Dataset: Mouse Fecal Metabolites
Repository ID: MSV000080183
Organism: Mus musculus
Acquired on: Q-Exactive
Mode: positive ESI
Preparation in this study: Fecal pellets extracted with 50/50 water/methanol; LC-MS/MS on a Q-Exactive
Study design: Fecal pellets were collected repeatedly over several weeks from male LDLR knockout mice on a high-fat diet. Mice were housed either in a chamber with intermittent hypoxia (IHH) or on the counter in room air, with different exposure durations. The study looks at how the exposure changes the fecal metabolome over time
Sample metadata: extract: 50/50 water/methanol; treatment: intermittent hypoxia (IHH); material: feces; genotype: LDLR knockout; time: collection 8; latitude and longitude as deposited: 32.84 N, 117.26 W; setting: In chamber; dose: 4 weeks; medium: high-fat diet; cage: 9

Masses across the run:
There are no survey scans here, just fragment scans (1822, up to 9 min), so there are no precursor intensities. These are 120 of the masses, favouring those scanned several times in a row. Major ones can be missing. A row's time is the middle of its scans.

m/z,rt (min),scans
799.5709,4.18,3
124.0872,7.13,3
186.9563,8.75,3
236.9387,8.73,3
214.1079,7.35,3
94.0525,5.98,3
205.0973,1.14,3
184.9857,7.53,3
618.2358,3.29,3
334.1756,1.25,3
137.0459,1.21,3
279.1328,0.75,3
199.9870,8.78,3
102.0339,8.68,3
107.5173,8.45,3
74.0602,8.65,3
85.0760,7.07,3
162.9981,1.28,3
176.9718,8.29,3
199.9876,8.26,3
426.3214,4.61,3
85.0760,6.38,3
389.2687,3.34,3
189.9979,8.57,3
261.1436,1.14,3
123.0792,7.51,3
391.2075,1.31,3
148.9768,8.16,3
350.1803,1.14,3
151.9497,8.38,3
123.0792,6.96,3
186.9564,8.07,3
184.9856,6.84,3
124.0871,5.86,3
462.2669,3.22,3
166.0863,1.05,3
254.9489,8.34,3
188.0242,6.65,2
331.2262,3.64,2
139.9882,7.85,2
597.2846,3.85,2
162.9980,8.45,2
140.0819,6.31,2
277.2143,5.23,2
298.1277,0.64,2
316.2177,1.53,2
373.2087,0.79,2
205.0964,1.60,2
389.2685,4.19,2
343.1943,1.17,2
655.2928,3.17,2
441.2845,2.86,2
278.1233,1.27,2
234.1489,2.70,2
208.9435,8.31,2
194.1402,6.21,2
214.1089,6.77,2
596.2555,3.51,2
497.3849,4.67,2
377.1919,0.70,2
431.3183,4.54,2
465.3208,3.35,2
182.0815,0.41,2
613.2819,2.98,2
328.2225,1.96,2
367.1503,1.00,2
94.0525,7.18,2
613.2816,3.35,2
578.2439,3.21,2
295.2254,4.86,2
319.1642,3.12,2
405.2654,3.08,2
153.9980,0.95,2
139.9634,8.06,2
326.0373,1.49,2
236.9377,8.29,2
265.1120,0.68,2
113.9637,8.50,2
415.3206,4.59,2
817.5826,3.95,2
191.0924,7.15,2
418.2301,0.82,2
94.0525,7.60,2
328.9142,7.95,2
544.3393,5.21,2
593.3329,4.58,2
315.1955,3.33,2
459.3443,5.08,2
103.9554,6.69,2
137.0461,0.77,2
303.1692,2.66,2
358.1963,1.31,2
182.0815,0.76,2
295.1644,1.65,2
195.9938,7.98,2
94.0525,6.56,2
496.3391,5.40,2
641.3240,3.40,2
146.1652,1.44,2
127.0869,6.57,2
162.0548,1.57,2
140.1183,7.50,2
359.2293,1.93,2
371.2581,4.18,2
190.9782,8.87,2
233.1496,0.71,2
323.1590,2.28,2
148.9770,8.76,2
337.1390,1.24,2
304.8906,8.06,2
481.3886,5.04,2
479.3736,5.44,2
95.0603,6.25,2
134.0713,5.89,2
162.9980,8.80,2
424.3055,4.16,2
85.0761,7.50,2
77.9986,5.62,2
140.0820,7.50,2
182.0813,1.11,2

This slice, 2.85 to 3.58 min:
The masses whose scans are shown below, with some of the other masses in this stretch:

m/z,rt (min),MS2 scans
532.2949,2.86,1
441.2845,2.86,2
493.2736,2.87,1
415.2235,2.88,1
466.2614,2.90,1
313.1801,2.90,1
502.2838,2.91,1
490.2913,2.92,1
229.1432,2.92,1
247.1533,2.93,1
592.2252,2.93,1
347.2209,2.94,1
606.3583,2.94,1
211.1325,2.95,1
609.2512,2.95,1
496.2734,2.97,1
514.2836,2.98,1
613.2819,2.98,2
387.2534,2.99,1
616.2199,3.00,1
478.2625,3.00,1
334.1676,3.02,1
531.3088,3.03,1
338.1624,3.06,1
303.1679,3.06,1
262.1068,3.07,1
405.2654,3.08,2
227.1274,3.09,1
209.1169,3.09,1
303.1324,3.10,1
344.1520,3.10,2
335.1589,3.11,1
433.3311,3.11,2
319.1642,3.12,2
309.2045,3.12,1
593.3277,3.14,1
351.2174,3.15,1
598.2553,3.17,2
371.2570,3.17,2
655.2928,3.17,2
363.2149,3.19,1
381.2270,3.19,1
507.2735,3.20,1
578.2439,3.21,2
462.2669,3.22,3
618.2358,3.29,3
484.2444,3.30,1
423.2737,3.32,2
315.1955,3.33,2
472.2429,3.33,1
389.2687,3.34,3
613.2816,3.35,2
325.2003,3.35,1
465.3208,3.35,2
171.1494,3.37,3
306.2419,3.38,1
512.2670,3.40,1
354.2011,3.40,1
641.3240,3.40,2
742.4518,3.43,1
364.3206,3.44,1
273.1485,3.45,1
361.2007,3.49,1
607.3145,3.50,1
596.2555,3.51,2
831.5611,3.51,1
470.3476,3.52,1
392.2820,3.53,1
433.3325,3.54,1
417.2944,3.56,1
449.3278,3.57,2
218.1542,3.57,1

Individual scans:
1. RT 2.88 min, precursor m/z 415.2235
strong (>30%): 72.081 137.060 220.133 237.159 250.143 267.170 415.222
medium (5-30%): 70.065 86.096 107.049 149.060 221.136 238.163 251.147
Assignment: Likely formula C23H30N2O5 ([M+H]+, ion C23H31N2O5+). Estimated probability 0.99.
Ranked candidates for C23H30N2O5 [M+H]+: 21% COc1cc(CCC(=O)NCCCCNC(=O)CCc2ccc(O)cc2)ccc1O (in silico); 79% none of these
Assigned peaks: 70.065 C4H8N+; 72.081 C4H10N+; 86.096 C5H12N+; 107.049 C7H7O+; 137.060 C8H9O2+; 149.060 C9H9O2+; 220.133 C13H18NO2+; 237.159 C13H21N2O2+; 250.143 C14H20NO3+; 267.170 C14H23N2O3+; 415.222 precursor

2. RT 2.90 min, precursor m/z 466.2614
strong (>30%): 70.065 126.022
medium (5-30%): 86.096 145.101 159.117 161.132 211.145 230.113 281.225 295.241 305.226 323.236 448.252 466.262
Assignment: The ion is C25H40NO5S+. Estimated probability 0.99.
Assigned peaks: 70.065 C4H8N+; 86.096 C5H12N+; 126.022 C2H8NO3S+; 145.101 C11H13+; 159.117 C12H15+; 161.132 C12H17+; 281.225 C21H29+; 295.241 C22H31+; 305.226 C23H29+; 323.236 C23H31O+; 448.252 C25H38NO4S+ (H2O lost); 466.262 precursor

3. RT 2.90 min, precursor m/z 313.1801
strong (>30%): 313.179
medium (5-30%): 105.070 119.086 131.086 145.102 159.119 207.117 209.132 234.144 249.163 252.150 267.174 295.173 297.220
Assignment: Precursor ion composition C20H25O3+; no structure assigned.
Assigned peaks: 105.070 C8H9+; 119.086 C9H11+; 131.086 C10H11+; 145.102 C11H13+; 207.117 C16H15+; 209.132 C16H17+; 249.163 C19H21+ (CH2O2 + H2O lost); 252.150 C18H20O+•; 267.174 C19H23O+ (CH2O2 lost); 313.179 precursor

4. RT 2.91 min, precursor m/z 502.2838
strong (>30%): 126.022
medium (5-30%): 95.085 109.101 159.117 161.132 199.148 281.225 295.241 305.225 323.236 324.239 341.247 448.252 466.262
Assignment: Likely formula C25H43NO7S ([M+H]+, ion C25H44NO7S+). Estimated probability 0.98. Likely class: Steroids and steroid derivatives.
Ranked candidates for C25H43NO7S [M+H]+: 13% CC(CC(=O)NCCS(=O)(=O)O)C1CCC2C3C(O)C(O)C4CC(O)CCC4(C)C3CCC12C (in silico); 6% CC(CC(=O)NCCS(=O)(=O)O)C1CCC2C3C(O)CC4CC(O)CCC4(C)C3CC(O)C12C; 3% CC12CCC(O)CC1CC(O)C1C2CCC2(C)C(C(CO)CC(=O)NCCS(=O)(=O)O)CCC12 (in silico); 78% none of these
Assigned peaks: 95.085 C7H11+; 109.101 C8H13+; 126.022 C2H8NO3S+; 159.117 C12H15+; 161.132 C12H17+; 199.148 C15H19+; 295.241 C22H31+; 305.225 C23H29+; 323.236 C23H31O+; 341.247 C23H33O2+; 448.252 C25H38NO4S+ (3 H2O lost); 466.262 C25H40NO5S+ (2 H2O lost)

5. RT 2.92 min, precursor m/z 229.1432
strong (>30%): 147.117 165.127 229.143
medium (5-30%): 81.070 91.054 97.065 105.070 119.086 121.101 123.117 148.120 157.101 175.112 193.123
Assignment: The ion is C12H21O4+. Estimated probability 1.00.
Assigned peaks: 81.070 C6H9+; 91.054 C7H7+; 97.065 C6H9O+; 105.070 C8H9+; 119.086 C9H11+; 121.101 C9H13+; 123.117 C9H15+; 147.117 C11H15+; 157.101 C12H13+; 165.127 C11H17O+ (CH2O2 + H2O lost); 175.112 C12H15O+ (3 H2O lost); 193.123 C12H17O2+ (2 H2O lost); 229.143 precursor

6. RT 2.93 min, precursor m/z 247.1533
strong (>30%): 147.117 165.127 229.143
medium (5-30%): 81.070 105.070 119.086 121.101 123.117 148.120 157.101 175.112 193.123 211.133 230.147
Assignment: Likely formula C12H22O5 ([M+H]+, ion C12H23O5+). Estimated probability 0.99.
Ranked candidates for C12H22O5 [M+H]+: 43% 3-hydroxydodecanedioic acid, O=C(O)CCCCCCCCC(O)CC(=O)O; 8% 6-hydroxydodecanedioic acid, O=C(O)CCCCCC(O)CCCCC(=O)O; 5% 5-hydroxydodecanedioic acid, O=C(O)CCCCCCC(O)CCCC(=O)O; 44% none of these
Assigned peaks: 81.070 C6H9+; 105.070 C8H9+; 119.086 C9H11+; 121.101 C9H13+; 123.117 C9H15+; 147.117 C11H15+; 157.101 C12H13+; 165.127 C11H17O+; 175.112 C12H15O+; 193.123 C12H17O2+ (3 H2O lost); 211.133 C12H19O3+ (2 H2O lost); 229.143 C12H21O4+ (H2O lost)

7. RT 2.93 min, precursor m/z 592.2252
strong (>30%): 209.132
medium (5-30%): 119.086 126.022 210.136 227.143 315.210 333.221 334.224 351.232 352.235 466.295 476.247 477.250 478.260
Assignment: The ion is C26H42NO10S2+. Estimated probability 0.90.
Assigned peaks: 119.086 C9H11+; 126.022 C2H8NO3S+; 209.132 C16H17+; 227.143 C16H19O+; 315.210 C24H27+; 333.221 C24H29O+; 351.232 C24H31O2+

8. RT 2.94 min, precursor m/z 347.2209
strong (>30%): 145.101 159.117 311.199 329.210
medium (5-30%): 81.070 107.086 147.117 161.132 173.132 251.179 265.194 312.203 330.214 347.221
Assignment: Level 3: related to the [M+H]+ ion of Digitoxigenin, CC12CCC(O)CC1CCC1C2CCC2(C)C(C3=CC(=O)OC3)CCC12O, with -C2H4 (-28.0313 Da). Formula C21H30O4, [M+H]+. The scaffold is a hypothesis.
Assigned peaks: 81.070 C6H9+; 107.086 C8H11+; 145.101 C11H13+; 147.117 C11H15+; 159.117 C12H15+; 161.132 C12H17+; 173.132 C13H17+; 251.179 C19H23+; 265.194 C20H25+; 311.199 C21H27O2+ (2 H2O lost); 329.210 C21H29O3+ (H2O lost); 347.221 precursor

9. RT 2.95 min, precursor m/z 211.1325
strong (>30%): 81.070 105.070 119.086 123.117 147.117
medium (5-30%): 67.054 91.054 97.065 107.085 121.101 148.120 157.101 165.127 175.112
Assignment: Appears at about the same time as scan 6, and the two masses fit one molecule, C12H22O5, as [M+H]+ there and [M+H-2H2O]+ here. So this ion is probably C12H19O3+.
Assigned peaks: 67.054 C5H7+; 81.070 C6H9+; 91.054 C7H7+; 97.065 C6H9O+; 105.070 C8H9+; 107.085 C8H11+; 119.086 C9H11+ (C3H8O3 lost); 121.101 C9H13+ (C3H6O3 lost); 123.117 C9H15+ (C3H4O3 lost); 147.117 C11H15+ (CH2O2 + H2O lost); 157.101 C12H13+ (3 H2O lost); 165.127 C11H17O+ (CH2O2 lost); 175.112 C12H15O+ (2 H2O lost)

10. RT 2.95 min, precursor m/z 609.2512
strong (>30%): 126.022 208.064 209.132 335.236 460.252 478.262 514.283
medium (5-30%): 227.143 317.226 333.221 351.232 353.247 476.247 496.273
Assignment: Likely formula C26H41NO10S2 ([M+NH4]+, ion C26H45N2O10S2+). Estimated probability 0.85. Likely class: Steroids and steroid derivatives.
Assigned peaks: 126.022 C2H8NO3S+; 208.064 C7H14NO4S+; 227.143 C16H19O+; 514.283 C26H44NO7S+ (HNO3S lost)

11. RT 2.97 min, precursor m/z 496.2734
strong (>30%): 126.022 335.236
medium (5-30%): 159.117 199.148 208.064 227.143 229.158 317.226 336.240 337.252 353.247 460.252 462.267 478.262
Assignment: The ion is C26H42NO6S+. Estimated probability 1.00. Likely class: Steroids and steroid derivatives.
Assigned peaks: 126.022 C2H8NO3S+; 159.117 C12H15+; 199.148 C15H19+; 208.064 C7H14NO4S+; 227.143 C16H19O+; 229.158 C16H21O+; 317.226 C24H29+; 335.236 C24H31O+; 337.252 C24H33O+; 353.247 C24H33O2+; 460.252 C26H38NO4S+ (2 H2O lost); 478.262 C26H40NO5S+ (H2O lost)

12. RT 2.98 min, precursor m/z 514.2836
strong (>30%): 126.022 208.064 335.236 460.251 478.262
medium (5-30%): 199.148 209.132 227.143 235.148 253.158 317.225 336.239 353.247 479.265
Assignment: The ion is C26H44NO7S+. Estimated probability 1.00.
Assigned peaks: 126.022 C2H8NO3S+; 199.148 C15H19+; 208.064 C7H14NO4S+; 209.132 C16H17+; 227.143 C16H19O+; 235.148 C18H19+; 253.158 C18H21O+; 317.225 C24H29+; 335.236 C24H31O+; 353.247 C24H33O2+; 460.251 C26H38NO4S+ (3 H2O lost); 478.262 C26H40NO5S+ (2 H2O lost)

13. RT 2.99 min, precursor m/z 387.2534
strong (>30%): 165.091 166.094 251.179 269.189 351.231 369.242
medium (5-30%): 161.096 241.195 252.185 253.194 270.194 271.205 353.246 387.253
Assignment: Tentative composition C24H35O4+. Estimated probability 0.78.
Assigned peaks: 161.096 C11H13O+; 165.091 C10H13O2+; 241.195 C18H25+; 251.179 C19H23+; 253.194 C19H25+; 269.189 C19H25O+; 271.205 C19H27O+; 351.231 C24H31O2+ (2 H2O lost); 369.242 C24H33O3+ (H2O lost); 387.253 precursor

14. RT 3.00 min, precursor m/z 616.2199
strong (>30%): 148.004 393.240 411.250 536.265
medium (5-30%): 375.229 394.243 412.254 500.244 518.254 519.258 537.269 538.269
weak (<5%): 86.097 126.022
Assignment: Likely formula C26H43NO10S2 ([M+Na]+, ion C26H43NNaO10S2+). Estimated probability 0.99. Likely class: Steroids and steroid derivatives.
Ranked candidates for C26H43NO10S2 [M+Na]+: 7% CC(CCC(=O)NCCS(=O)(=O)O)C1CCC2C3C(=O)CC4CC(OS(=O)(=O)O)CCC4(C)C3CC(O)C12C (in silico); 4% CC(CCC(=O)NCCS(=O)(=O)O)C1CCC2C3C(OS(=O)(=O)O)CC4CC(=O)CCC4(C)C3CC(O)C12C (in silico); 89% none of these
Assigned peaks: 411.250 C24H36NaO4+; 518.254 C26H41NNaO6S+ (H2O4S lost); 536.265 C26H43NNaO7S+ (SO3 lost)

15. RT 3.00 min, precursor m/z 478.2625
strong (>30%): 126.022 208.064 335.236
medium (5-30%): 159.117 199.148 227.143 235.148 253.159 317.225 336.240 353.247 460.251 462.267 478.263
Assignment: The ion is C26H40NO5S+. Estimated probability 1.00. Likely class: Steroids and steroid derivatives.
Assigned peaks: 126.022 C2H8NO3S+; 159.117 C12H15+; 199.148 C15H19+; 208.064 C7H14NO4S+; 227.143 C16H19O+; 235.148 C18H19+; 253.159 C18H21O+; 317.225 C24H29+; 335.236 C24H31O+; 353.247 C24H33O2+; 460.251 C26H38NO4S+ (H2O lost); 478.263 precursor

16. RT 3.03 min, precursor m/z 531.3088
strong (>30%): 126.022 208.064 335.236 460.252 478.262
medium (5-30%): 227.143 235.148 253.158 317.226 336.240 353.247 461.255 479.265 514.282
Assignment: Likely formula C26H43NO7S ([M+NH4]+, ion C26H47N2O7S+). Estimated probability 0.96. Likely class: Steroids and steroid derivatives.
Ranked candidates for C26H43NO7S [M+NH4]+: 44% 7-oxo-taurodeoxycholate, CC(CCC(=O)NCCS(=O)(=O)O)C1CCC2C3C(=O)CC4CC(O)CCC4(C)C3CC(O)C12C; 56% none of these
Assigned peaks: 126.022 C2H8NO3S+; 208.064 C7H14NO4S+; 227.143 C16H19O+; 460.252 C26H38NO4S+; 478.262 C26H40NO5S+ (2 H2O + NH3 lost); 514.282 C26H44NO7S+ (NH3 lost)

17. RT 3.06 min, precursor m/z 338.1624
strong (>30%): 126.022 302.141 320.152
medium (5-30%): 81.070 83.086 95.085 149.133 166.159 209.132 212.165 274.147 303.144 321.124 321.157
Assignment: Likely formula C14H27NO6S ([M+H]+, ion C14H28NO6S+). Estimated probability 0.91.
Ranked candidates for C14H27NO6S [M+H]+: 18% O=C(O)CCCCCCCCCCC(=O)NCCS(=O)(=O)O (in silico); 82% none of these
Assigned peaks: 81.070 C6H9+; 83.086 C6H11+; 95.085 C7H11+; 126.022 C2H8NO3S+; 149.133 C11H17+; 166.159 C11H20N+; 212.165 C12H22NO2+; 274.147 C13H24NO3S+ (CH2O2 + H2O lost); 302.141 C14H24NO4S+ (2 H2O lost); 320.152 C14H26NO5S+ (H2O lost)

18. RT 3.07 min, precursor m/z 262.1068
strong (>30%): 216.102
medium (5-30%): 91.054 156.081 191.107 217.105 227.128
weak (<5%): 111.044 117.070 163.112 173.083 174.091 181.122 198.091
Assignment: Likely formula C14H15NO4 ([M+H]+, ion C14H16NO4+). Estimated probability 0.97.
Assigned peaks: 91.054 C7H7+; 156.081 C11H10N+; 174.091 C11H12NO+ (C3H4O3 lost); 191.107 C12H15O2+ (C2HNO2 lost); 216.102 C13H14NO2+ (CH2O2 lost)

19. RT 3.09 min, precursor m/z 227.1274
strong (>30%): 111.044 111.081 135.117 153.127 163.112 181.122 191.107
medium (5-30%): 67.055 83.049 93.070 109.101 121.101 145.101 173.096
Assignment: The ion is C12H19O4+. Estimated probability 1.00.
Assigned peaks: 67.055 C5H7+; 83.049 C5H7O+; 93.070 C7H9+; 109.101 C8H13+; 111.044 C6H7O2+; 111.081 C7H11O+; 121.101 C9H13+; 135.117 C10H15+ (C2H4O4 lost); 145.101 C11H13+; 153.127 C10H17O+ (C2H2O3 lost); 163.112 C11H15O+ (CH2O2 + H2O lost); 173.096 C12H13O+ (3 H2O lost); 181.122 C11H17O2+ (CH2O2 lost); 191.107 C12H15O2+ (2 H2O lost)

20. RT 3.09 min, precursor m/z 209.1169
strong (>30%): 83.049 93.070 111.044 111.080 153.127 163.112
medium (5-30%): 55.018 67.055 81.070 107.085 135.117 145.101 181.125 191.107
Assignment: The ion is C12H17O3+. Estimated probability 1.00.
Assigned peaks: 55.018 C3H3O+; 67.055 C5H7+; 81.070 C6H9+; 83.049 C5H7O+; 93.070 C7H9+; 107.085 C8H11+; 111.044 C6H7O2+ (C6H10O lost); 111.080 C7H11O+ (C5H6O2 lost); 135.117 C10H15+ (C2H2O3 lost); 145.101 C11H13+ (CH2O2 + H2O lost); 153.127 C10H17O+ (C2O2 lost); 163.112 C11H15O+ (CH2O2 lost); 191.107 C12H15O2+ (H2O lost)

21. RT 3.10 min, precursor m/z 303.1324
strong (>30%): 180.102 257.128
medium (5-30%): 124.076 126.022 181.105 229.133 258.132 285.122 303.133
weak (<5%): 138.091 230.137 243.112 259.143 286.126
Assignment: Likely formula C16H18N2O4 ([M+H]+, ion C16H19N2O4+). Estimated probability 0.92.
Ranked candidates for C16H18N2O4 [M+H]+: 17% C=CC1=C(C)C(=CC2=C(C)C(CCC(=O)O)C(=O)N2)NC1=O; 83% none of these
Assigned peaks: 124.076 C7H10NO+; 180.102 C10H14NO2+; 229.133 C14H17N2O+ (C2H2O3 lost); 243.112 C14H15N2O2+ (C2H4O2 lost); 257.128 C15H17N2O2+ (CH2O2 lost); 259.143 C15H19N2O2+ (CO2 lost); 285.122 C16H17N2O3+ (H2O lost); 303.133 precursor

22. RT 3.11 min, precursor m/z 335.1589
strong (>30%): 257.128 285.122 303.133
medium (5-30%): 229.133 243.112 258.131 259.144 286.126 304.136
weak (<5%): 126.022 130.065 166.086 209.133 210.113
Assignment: Likely formula C17H22N2O5 ([M+H]+, ion C17H23N2O5+). Estimated probability 0.98.
Assigned peaks: 166.086 C9H12NO2+; 209.133 C16H17+; 229.133 C14H17N2O+; 243.112 C14H15N2O2+ (C3H8O3 lost); 257.128 C15H17N2O2+ (C2H6O3 lost); 259.144 C15H19N2O2+ (C2H4O3 lost); 285.122 C16H17N2O3+; 303.133 C16H19N2O4+ (CH4O lost)

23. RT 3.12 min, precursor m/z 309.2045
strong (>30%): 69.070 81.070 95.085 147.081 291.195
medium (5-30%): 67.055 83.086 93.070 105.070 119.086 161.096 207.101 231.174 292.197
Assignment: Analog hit: FA 18:2;O3 | [M+H-2H2O]+ | delta +15.9949 | +O. That gives C18H29O4+. The formula is firmer than the structure.
Assigned peaks: 67.055 C5H7+; 69.070 C5H9+; 81.070 C6H9+; 83.086 C6H11+; 93.070 C7H9+; 95.085 C7H11+; 105.070 C8H9+; 119.086 C9H11+; 147.081 C10H11O+; 161.096 C11H13O+; 291.195 C18H27O3+ (H2O lost)

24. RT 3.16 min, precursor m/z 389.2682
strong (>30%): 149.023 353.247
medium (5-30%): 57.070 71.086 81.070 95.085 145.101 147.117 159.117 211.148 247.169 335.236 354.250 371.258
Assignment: The ion is C24H37O4+. Estimated probability 1.00.
Assigned peaks: 57.070 C4H9+; 71.086 C5H11+; 81.070 C6H9+; 95.085 C7H11+; 145.101 C11H13+; 147.117 C11H15+; 149.023 C8H5O3+; 159.117 C12H15+; 211.148 C16H19+; 247.169 C16H23O2+; 335.236 C24H31O+ (3 H2O lost); 353.247 C24H33O2+ (2 H2O lost); 371.258 C24H35O3+ (H2O lost)

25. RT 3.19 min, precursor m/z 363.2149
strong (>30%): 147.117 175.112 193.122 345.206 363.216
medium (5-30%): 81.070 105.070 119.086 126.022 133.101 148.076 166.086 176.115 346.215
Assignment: The ion is C21H31O5+. Estimated probability 1.00.
Assigned peaks: 81.070 C6H9+; 105.070 C8H9+; 119.086 C9H11+; 133.101 C10H13+; 147.117 C11H15+; 175.112 C12H15O+; 193.122 C12H17O2+; 345.206 C21H29O4+ (H2O lost); 346.215 C21H30O4+•; 363.216 precursor

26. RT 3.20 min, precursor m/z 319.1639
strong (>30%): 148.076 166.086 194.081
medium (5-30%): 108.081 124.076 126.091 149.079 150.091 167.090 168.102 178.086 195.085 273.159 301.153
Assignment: Likely formula C17H22N2O4 ([M+H]+, ion C17H23N2O4+). Estimated probability 0.94.
Assigned peaks: 108.081 C7H10N+; 124.076 C7H10NO+; 126.091 C7H12NO+; 148.076 C9H10NO+; 150.091 C9H12NO+; 166.086 C9H12NO2+; 168.102 C9H14NO2+; 178.086 C10H12NO2+; 194.081 C10H12NO3+; 273.159 C16H21N2O2+ (CH2O2 lost); 301.153 C17H21N2O3+ (H2O lost)

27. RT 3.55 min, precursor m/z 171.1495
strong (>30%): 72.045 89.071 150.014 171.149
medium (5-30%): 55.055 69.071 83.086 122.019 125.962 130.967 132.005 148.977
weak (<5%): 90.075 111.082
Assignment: Tentatively 3-Cyclohexyl-1,1-dimethylurea, CN(C)C(=O)NC1CCCCC1 (C9H18N2O, [M+H]+). Estimated probability 0.62.
Ranked candidates for C9H18N2O [M+H]+: 62% 3-Cyclohexyl-1,1-dimethylurea, CN(C)C(=O)NC1CCCCC1; 38% none of these
Assigned peaks: 55.055 C4H7+; 69.071 C5H9+; 72.045 C3H6NO+ (C6H13N lost); 83.086 C6H11+ (C3H8N2O lost); 89.071 C3H9N2O+ (C6H10 lost); 171.149 precursor

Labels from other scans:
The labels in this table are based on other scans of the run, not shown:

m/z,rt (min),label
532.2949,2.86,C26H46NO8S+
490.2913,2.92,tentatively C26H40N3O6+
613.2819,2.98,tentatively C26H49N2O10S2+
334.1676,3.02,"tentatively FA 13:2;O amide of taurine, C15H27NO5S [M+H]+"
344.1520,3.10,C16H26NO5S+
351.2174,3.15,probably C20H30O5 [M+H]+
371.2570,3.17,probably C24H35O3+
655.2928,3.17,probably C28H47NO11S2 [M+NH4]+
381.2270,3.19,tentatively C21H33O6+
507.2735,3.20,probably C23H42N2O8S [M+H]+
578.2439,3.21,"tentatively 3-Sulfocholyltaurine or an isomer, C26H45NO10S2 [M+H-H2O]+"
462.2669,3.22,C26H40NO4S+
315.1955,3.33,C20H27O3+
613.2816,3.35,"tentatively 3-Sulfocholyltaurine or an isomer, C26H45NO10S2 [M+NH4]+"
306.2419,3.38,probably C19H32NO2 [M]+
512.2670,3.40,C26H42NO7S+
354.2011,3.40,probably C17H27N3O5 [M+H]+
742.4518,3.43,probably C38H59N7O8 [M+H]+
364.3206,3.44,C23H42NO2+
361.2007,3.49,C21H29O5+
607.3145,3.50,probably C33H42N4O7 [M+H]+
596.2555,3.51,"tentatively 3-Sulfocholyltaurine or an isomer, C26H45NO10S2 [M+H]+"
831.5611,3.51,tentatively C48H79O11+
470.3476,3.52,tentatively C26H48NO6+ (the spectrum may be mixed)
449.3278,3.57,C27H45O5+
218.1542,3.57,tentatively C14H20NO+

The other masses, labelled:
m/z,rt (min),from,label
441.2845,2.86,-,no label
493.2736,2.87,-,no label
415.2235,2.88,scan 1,probably C23H30N2O5 [M+H]+
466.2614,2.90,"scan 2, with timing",probably [M+H-2H2O]+ of the molecule that gives 502.2838 (C25H43NO7S)
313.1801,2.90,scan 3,C20H25O3+
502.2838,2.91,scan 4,probably C25H43NO7S [M+H]+
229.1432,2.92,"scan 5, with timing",probably [M+H-H2O]+ of the molecule that gives 247.1533 (C12H22O5)
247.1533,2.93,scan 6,probably C12H22O5 [M+H]+
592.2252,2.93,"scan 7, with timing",probably [M+H]+ of the molecule that gives 609.2512 (C26H41NO10S2)
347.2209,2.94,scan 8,probably C21H30O4 [M+H]+
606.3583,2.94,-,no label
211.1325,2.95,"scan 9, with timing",probably [M+H-2H2O]+ of the molecule that gives 247.1533 (C12H22O5)
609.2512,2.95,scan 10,probably C26H41NO10S2 [M+NH4]+
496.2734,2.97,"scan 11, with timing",probably [M+H-H2O]+ of the molecule that gives 531.3088 (C26H43NO7S)
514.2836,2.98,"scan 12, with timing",probably [M+H]+ of the molecule that gives 531.3088 (C26H43NO7S)
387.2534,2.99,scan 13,tentatively C24H35O4+
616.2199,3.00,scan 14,probably C26H43NO10S2 [M+Na]+
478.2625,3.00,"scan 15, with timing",probably [M+H-2H2O]+ of the molecule that gives 531.3088 (C26H43NO7S)
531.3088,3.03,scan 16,probably C26H43NO7S [M+NH4]+
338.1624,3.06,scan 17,probably C14H27NO6S [M+H]+
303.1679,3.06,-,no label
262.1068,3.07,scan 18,probably C14H15NO4 [M+H]+
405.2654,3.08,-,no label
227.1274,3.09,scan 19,C12H19O4+
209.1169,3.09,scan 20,C12H17O3+
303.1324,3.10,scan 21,probably C16H18N2O4 [M+H]+
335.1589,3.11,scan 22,probably C17H22N2O5 [M+H]+
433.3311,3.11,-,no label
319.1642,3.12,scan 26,probably C17H22N2O4 [M+H]+
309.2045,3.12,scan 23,C18H29O4+
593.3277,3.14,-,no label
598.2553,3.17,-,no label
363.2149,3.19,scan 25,C21H31O5+
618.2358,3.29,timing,probably [M+Na]+ of the molecule that gives 613.2816 (tentatively 3-Sulfocholyltaurine or an isomer)
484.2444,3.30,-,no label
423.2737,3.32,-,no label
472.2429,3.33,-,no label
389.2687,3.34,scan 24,C24H37O4+
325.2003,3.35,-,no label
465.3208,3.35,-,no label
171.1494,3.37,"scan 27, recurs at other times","tentatively 3-Cyclohexyl-1,1-dimethylurea, C9H18N2O [M+H]+ (perhaps background, or a peak's tail)"
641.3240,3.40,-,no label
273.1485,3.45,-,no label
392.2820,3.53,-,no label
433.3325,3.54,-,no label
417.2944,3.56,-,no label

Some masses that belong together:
- At 2.91 min, 2 masses probably come from one molecule, C25H43NO7S: 502.2838 [M+H]+ and 466.2614 [M+H-2H2O]+.
- At 2.93 min, 3 masses probably come from one molecule, C12H22O5: 247.1533 [M+H]+, 229.1432 [M+H-H2O]+ and 211.1325 [M+H-2H2O]+.
- At 2.95 min, 2 masses probably come from one molecule, C26H41NO10S2: 609.2512 [M+NH4]+ and 592.2252 [M+H]+.
- At 3.03 min, 4 masses probably come from one molecule, C26H43NO7S: 531.3088 [M+NH4]+, 514.2836 [M+H]+, 496.2734 [M+H-H2O]+ and 478.2625 [M+H-2H2O]+.
- At 3.35 min, 2 masses probably come from one molecule, tentatively 3-Sulfocholyltaurine or an isomer (C26H45NO10S2): 613.2816 [M+NH4]+ and 618.2358 [M+Na]+.